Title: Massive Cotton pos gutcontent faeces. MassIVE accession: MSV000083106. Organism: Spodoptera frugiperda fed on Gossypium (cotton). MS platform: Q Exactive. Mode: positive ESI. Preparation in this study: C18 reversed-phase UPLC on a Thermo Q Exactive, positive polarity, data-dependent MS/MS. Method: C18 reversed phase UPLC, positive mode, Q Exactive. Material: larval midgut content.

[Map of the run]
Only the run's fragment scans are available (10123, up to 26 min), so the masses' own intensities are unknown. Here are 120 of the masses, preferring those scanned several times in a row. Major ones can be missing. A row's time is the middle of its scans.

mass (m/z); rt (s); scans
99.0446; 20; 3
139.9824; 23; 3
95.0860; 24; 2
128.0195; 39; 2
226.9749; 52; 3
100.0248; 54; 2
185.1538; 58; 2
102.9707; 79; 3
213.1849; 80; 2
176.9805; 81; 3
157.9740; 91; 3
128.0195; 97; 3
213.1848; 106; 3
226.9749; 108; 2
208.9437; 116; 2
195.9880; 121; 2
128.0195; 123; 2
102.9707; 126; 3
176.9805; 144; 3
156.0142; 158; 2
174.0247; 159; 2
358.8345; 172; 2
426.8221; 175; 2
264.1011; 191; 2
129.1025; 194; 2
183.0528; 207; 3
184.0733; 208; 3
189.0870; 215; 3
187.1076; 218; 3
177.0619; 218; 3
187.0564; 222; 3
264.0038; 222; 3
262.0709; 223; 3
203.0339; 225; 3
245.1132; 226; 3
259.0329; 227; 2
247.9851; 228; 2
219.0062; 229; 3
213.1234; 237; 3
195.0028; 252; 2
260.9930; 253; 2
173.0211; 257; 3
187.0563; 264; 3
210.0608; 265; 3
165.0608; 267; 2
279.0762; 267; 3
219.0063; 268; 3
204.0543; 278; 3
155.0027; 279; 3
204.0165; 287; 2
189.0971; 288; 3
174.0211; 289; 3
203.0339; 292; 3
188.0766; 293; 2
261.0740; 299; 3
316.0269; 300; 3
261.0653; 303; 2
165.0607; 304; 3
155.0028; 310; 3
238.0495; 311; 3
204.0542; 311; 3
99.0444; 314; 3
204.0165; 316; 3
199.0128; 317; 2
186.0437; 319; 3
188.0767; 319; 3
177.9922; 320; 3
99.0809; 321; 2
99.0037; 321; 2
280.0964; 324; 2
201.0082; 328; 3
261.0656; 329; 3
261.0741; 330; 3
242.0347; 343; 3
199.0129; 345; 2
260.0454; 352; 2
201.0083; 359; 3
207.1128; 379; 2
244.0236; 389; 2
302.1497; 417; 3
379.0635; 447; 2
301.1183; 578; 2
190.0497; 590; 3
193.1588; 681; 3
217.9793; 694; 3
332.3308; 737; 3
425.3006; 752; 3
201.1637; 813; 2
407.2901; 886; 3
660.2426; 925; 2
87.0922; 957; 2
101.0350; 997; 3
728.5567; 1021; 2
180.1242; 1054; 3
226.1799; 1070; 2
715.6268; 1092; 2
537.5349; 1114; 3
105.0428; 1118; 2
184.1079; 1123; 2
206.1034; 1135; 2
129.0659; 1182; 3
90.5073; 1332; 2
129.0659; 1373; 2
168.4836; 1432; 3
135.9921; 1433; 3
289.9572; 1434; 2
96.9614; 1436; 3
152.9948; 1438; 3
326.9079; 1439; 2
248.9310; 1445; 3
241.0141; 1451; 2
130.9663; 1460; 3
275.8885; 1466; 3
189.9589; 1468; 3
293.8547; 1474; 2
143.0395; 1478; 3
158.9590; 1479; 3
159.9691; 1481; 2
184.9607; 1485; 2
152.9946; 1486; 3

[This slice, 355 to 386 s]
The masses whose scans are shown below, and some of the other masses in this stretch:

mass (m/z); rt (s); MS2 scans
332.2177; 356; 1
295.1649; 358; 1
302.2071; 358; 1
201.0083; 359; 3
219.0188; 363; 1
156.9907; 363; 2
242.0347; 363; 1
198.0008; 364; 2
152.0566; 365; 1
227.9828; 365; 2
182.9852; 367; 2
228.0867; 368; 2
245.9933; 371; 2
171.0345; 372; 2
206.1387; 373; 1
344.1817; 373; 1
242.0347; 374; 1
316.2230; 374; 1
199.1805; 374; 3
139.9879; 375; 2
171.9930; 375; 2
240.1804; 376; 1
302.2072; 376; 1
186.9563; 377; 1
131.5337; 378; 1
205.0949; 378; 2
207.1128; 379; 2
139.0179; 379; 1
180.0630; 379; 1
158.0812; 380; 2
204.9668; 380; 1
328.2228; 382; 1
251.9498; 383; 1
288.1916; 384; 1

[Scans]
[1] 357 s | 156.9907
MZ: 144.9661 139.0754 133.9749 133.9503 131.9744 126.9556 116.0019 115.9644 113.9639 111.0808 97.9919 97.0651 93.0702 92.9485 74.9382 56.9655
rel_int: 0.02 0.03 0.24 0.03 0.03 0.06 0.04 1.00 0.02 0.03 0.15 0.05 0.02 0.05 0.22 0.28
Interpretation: Likely inorganic or metal-containing ion. Estimated probability 0.80.

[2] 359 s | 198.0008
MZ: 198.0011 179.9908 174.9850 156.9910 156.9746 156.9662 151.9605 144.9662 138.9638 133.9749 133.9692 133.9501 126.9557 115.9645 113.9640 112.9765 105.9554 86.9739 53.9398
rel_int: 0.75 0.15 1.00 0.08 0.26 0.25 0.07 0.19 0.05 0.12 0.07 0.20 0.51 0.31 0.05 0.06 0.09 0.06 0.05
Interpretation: Likely inorganic or metal-containing ion. Estimated probability 0.80.

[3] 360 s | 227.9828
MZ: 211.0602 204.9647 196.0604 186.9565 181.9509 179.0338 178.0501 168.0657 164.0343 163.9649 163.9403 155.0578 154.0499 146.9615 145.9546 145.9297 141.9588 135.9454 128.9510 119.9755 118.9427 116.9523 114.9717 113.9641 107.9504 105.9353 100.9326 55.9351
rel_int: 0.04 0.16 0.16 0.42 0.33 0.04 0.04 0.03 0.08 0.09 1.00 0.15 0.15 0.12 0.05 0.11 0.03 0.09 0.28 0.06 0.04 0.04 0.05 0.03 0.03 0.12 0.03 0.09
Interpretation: Likely inorganic or metal-containing ion. Estimated probability 0.80.

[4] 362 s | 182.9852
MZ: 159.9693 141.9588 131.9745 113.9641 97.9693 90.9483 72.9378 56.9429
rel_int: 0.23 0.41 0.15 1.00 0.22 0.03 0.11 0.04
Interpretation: Likely inorganic or metal-containing ion. Estimated probability 0.80.

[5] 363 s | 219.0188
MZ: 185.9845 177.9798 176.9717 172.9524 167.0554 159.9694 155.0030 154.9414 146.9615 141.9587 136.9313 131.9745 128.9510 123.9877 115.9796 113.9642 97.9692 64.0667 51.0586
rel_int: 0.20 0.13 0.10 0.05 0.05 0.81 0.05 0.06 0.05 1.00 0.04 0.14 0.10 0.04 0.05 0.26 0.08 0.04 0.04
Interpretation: Likely inorganic or metal-containing ion. Estimated probability 0.80.

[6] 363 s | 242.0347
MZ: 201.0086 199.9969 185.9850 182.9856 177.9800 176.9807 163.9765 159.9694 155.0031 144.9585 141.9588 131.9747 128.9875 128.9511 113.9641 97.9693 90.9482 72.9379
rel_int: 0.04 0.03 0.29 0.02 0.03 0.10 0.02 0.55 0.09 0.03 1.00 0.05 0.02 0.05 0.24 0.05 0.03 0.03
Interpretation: Likely inorganic or metal-containing ion. Estimated probability 0.80.

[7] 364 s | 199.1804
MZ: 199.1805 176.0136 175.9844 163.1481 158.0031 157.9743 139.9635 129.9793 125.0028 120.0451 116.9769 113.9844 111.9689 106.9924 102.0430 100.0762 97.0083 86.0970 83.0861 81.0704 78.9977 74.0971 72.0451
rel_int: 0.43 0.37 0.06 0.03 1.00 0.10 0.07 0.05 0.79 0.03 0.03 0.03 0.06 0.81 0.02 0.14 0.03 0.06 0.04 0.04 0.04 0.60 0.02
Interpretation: Ion C11H23N2O+, likely [M+H]+ of C11H22N2O; structure open. Much of the strong signal is not assigned to this ion.

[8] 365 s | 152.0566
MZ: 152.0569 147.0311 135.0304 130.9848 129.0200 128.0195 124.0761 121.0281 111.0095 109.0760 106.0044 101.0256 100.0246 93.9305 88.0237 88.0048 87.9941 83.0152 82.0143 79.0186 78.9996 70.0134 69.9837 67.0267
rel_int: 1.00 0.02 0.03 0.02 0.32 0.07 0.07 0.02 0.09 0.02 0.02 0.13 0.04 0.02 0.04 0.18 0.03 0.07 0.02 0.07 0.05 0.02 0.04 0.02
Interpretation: Best ion formula, uncertain: C5H6N5O+. The call may need more than this one scan.

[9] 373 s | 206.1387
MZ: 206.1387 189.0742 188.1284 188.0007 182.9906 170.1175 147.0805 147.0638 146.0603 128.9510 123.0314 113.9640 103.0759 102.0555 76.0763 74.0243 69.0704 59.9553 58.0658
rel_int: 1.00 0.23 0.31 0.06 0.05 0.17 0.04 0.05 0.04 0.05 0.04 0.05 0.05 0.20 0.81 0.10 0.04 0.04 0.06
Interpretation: Formula C9H19NO4, ion [M+H]+. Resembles Dexpanthenol (CC(C)(CO)C(O)C(=O)NCCCO) but not peak for peak; possibly an isomer. Class: Lipids and lipid-like molecules / Fatty Acyls.
Peak assignments:
  m/z 206.1387 C9H20NO4+ (precursor)
  m/z 188.1284 C9H18NO3+ (H2O lost)
  m/z 170.1175 C9H16NO2+ (2 H2O lost)
  m/z 103.0759 C5H11O2+
  m/z 102.0555 C4H8NO2+
  m/z 76.0763 C3H10NO+
  m/z 74.0243 C2H4NO2+
  m/z 69.0704 C5H9+
  m/z 58.0658 C3H8N+

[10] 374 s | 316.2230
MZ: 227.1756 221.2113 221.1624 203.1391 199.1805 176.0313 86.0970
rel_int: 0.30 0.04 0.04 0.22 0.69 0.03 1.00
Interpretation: Ion C15H30N3O4+, likely [M+H]+ of C15H29N3O4; structure open. Estimated probability 1.00. Class: Polypeptides.
Structure candidates for C15H29N3O4 [M+H]+, most likely first:
  0.04 Ile-Ile-Ala, CCC(C)C(N)C(=O)NC(C(=O)NC(C)C(=O)O)C(C)CC
  0.04 Leu-Leu-Ala, CC(C)CC(N)C(=O)NC(CC(C)C)C(=O)NC(C)C(=O)O
  0.04 Ile-Leu-Ala, CCC(C)C(N)C(=O)NC(CC(C)C)C(=O)NC(C)C(=O)O
  0.04 Leu-Ile-Ala, CCC(C)C(NC(=O)C(N)CC(C)C)C(=O)NC(C)C(=O)O
  0.84 other
Peak assignments:
  m/z 227.1756 C12H23N2O2+ (C3H7NO2 lost)
  m/z 203.1391 C9H19N2O3+
  m/z 199.1805 C11H23N2O+
  m/z 86.0970 C5H12N+

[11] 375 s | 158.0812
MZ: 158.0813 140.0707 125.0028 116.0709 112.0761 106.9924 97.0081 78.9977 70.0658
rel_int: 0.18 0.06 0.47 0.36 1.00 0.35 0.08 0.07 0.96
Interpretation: [M+H]+ of C7H11NO3, probably N-acetylproline, CC(=O)N1CCCC1C(=O)O. Estimated probability 0.79. Class: Carboxylic acids and derivatives.
Structure candidates for C7H11NO3 [M+H]+, most likely first:
  0.79 N-acetylproline, CC(=O)N1CCCC1C(=O)O
  0.03 2-acetamidopent-4-enoic acid, C=CCC(NC(C)=O)C(=O)O
  0.18 other
Peak assignments:
  m/z 158.0813 C7H12NO3+ (precursor)
  m/z 140.0707 C7H10NO2+ (H2O lost)
  m/z 116.0709 C5H10NO2+ (C2H2O lost)
  m/z 112.0761 C6H10NO+ (CH2O2 lost)
  m/z 70.0658 C4H8N+ pyrrolinium (proline/pyrrolidine immonium)

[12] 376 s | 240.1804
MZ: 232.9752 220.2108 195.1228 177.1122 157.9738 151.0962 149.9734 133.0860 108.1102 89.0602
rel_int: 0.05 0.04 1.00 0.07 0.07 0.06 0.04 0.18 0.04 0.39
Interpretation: Ion C10H26NO5+, likely [M+NH4]+ of C10H22O5; structure open. Estimated probability 0.94. Class: Organooxygen compounds.
Structure candidates for C10H22O5 [M+NH4]+, most likely first:
  0.56 3,6,9,12-Tetraoxatetradecan-1-ol, CCOCCOCCOCCOCCO
  0.44 other
Peak assignments:
  m/z 195.1228 C8H19O5+ (C2H7N lost)
  m/z 177.1122 C8H17O4+
  m/z 151.0962 C6H15O4+ (C4H11NO lost)
  m/z 89.0602 C4H9O2+

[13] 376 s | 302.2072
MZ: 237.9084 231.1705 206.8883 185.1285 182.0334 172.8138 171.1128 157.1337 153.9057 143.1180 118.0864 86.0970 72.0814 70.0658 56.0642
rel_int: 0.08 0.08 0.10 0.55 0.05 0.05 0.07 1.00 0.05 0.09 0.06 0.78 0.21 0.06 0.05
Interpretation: Ion C14H28N3O4+, likely [M+H]+ of C14H27N3O4; structure open. Estimated probability 0.97.
Structure candidates for C14H27N3O4 [M+H]+, most likely first:
  0.55 Ala-Ile-Val, CCC(C)C(NC(=O)C(C)N)C(=O)NC(C(=O)O)C(C)C
  0.06 Ala-Leu-Val, CC(C)CC(NC(=O)C(C)N)C(=O)NC(C(=O)O)C(C)C
  0.39 other
Peak assignments:
  m/z 231.1705 C11H23N2O3+ (C3H5NO lost)
  m/z 185.1285 C9H17N2O2+
  m/z 171.1128 C8H15N2O2+
  m/z 157.1337 C8H17N2O+
  m/z 143.1180 C7H15N2O+
  m/z 118.0864 C5H12NO2+
  m/z 86.0970 C5H12N+
  m/z 72.0814 C4H10N+
  m/z 70.0658 C4H8N+

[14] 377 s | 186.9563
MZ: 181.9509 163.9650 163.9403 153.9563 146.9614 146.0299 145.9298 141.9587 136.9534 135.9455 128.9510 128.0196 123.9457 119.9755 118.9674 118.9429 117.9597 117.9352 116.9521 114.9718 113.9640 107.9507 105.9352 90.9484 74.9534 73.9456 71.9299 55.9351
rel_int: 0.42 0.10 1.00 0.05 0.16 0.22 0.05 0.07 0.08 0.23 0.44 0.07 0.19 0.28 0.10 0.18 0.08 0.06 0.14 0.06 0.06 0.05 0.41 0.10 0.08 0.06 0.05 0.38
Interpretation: Likely inorganic or metal-containing ion. Estimated probability 0.80.

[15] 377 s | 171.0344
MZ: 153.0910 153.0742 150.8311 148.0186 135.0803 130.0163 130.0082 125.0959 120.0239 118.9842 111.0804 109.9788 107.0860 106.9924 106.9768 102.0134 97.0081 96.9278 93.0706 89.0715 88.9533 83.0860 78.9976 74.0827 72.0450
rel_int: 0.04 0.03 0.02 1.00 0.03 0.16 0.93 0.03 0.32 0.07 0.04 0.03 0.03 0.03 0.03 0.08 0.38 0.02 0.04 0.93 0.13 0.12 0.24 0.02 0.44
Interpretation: Unassigned.

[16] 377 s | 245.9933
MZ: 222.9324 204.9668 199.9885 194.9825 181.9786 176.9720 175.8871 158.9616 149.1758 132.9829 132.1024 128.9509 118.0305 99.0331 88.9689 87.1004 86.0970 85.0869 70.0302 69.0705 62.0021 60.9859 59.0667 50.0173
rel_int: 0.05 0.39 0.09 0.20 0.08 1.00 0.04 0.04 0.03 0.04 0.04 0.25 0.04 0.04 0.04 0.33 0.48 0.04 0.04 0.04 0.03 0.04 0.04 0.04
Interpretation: Likely inorganic or metal-containing ion. Estimated probability 0.80.

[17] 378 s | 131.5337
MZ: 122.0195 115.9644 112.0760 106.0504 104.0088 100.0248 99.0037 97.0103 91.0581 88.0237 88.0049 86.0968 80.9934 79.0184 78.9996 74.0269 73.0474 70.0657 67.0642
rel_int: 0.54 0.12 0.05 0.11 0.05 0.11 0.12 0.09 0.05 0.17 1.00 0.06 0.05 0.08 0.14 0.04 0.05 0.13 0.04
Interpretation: Unknown.

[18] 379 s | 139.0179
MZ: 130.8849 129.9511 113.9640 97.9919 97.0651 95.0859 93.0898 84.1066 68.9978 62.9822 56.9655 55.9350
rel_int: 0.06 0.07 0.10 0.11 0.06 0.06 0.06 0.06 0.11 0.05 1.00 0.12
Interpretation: Likely inorganic or metal-containing ion. Estimated probability 0.80.

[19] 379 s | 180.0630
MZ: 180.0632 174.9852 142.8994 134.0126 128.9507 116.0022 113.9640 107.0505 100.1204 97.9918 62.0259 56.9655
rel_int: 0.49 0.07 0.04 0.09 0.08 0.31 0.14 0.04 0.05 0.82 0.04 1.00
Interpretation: Appears at about the same time as scan 11, and the two masses fit one molecule, C7H11NO3, as [M+H]+ there and [M+Na]+ here. The ion is then C7H11NNaO3+.

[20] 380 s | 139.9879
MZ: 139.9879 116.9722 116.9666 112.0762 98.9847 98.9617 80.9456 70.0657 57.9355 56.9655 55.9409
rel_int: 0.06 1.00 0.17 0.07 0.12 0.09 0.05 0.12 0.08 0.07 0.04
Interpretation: Likely inorganic or metal-containing ion. Estimated probability 0.80.

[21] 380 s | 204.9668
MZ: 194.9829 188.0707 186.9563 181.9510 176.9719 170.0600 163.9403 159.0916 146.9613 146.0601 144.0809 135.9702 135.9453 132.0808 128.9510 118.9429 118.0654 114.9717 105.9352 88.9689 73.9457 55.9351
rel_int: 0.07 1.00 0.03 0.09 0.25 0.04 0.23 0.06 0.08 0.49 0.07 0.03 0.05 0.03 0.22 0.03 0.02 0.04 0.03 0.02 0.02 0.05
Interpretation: Likely inorganic or metal-containing ion. Estimated probability 0.80.

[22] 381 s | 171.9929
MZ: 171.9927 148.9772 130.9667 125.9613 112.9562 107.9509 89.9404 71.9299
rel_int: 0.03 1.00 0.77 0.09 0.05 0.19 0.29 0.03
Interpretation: Likely inorganic or metal-containing ion. Estimated probability 0.80.

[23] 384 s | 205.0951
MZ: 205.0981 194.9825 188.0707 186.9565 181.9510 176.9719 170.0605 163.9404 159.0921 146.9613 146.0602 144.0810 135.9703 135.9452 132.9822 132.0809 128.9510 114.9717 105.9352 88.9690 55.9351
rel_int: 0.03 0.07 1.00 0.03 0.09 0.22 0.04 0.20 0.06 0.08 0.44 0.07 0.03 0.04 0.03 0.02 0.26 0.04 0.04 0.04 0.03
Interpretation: Ion C11H13N2O2+, likely [M+H]+ of C11H12N2O2; structure open. Estimated probability 0.88.
Peak assignments:
  m/z 205.0981 C11H13N2O2+ (precursor)
  m/z 188.0707 C11H10NO2+ (NH3 lost)
  m/z 159.0921 C10H11N2+ (CH2O2 lost)
  m/z 146.0602 C9H8NO+ (C2H5NO lost)
  m/z 144.0810 C10H10N+ (CH3NO2 lost)

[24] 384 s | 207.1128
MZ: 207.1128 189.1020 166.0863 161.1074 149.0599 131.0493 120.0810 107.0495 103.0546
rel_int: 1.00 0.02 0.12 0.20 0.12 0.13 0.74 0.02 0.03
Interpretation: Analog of N-acetylphenylalanine (CC(=O)NC(Cc1ccccc1)C(=O)O); mass difference -0.9840, +HN -O. Formula C11H14N2O2, [M+H]+. Most simply O replaced by NH (such as acid to amide), position undetermined. The scaffold is a hypothesis.
Peak assignments:
  m/z 207.1128 C11H15N2O2+ (precursor)
  m/z 189.1020 C11H13N2O+ (H2O lost)
  m/z 166.0863 C9H12NO2+ (C2H3N lost)
  m/z 161.1074 C10H13N2+ (CH2O2 lost)
  m/z 149.0599 C9H9O2+ (C2H6N2 lost)
  m/z 131.0493 C9H7O+ (C2H8N2O lost)
  m/z 120.0810 C8H10N+ (C3H5NO2 lost)
  m/z 107.0495 C7H7O+
  m/z 103.0546 C8H7+

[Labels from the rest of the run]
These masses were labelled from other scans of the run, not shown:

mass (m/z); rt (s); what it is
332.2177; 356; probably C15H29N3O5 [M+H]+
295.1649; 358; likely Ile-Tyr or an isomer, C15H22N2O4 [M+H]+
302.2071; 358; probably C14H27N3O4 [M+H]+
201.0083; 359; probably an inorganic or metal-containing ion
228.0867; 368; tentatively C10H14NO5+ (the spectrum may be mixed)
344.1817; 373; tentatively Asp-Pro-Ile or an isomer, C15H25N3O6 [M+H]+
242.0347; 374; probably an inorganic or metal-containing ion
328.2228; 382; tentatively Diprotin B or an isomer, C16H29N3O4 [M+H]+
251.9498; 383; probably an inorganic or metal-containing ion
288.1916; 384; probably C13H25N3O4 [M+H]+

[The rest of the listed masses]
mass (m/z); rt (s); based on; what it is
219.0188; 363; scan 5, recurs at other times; probably an inorganic or metal-containing ion (perhaps background, or a peak's tail)
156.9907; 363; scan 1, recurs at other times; probably an inorganic or metal-containing ion (perhaps background, or a peak's tail)
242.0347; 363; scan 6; probably an inorganic or metal-containing ion
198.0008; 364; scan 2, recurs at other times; probably an inorganic or metal-containing ion (perhaps background, or a peak's tail)
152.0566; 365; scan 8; tentatively C5H6N5O+
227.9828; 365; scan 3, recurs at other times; probably an inorganic or metal-containing ion (perhaps background, or a peak's tail)
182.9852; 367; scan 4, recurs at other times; probably an inorganic or metal-containing ion (perhaps background, or a peak's tail)
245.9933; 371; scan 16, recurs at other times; probably an inorganic or metal-containing ion (perhaps background, or a peak's tail)
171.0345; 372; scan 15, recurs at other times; unknown (perhaps background, or a peak's tail)
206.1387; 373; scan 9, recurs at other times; tentatively Dexpanthenol or an isomer, C9H19NO4 [M+H]+ (perhaps background, or a peak's tail)
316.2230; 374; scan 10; probably C15H29N3O4 [M+H]+
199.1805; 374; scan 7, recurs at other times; probably C11H22N2O [M+H]+ (the spectrum may be mixed) (perhaps background, or a peak's tail)
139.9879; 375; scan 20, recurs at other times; probably an inorganic or metal-containing ion (perhaps background, or a peak's tail)
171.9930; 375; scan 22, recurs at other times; probably an inorganic or metal-containing ion (perhaps background, or a peak's tail)
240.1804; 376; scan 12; probably C10H22O5 [M+NH4]+
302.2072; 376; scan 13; probably C14H27N3O4 [M+H]+
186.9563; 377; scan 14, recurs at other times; probably an inorganic or metal-containing ion (perhaps background, or a peak's tail)
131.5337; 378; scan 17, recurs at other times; unknown (perhaps background, or a peak's tail)
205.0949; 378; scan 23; probably C11H12N2O2 [M+H]+
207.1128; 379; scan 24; probably C11H14N2O2 [M+H]+
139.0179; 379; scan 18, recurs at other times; probably an inorganic or metal-containing ion (perhaps background, or a peak's tail)
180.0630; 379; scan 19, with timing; probably [M+Na]+ of the molecule that gives 158.0812 (likely N-acetylproline)
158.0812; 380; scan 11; likely N-acetylproline, C7H11NO3 [M+H]+
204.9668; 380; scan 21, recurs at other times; probably an inorganic or metal-containing ion (perhaps background, or a peak's tail)

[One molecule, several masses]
- At 380 s, 2 masses probably come from one molecule, likely N-acetylproline (C7H11NO3): 158.0812 [M+H]+ and 180.0630 [M+Na]+.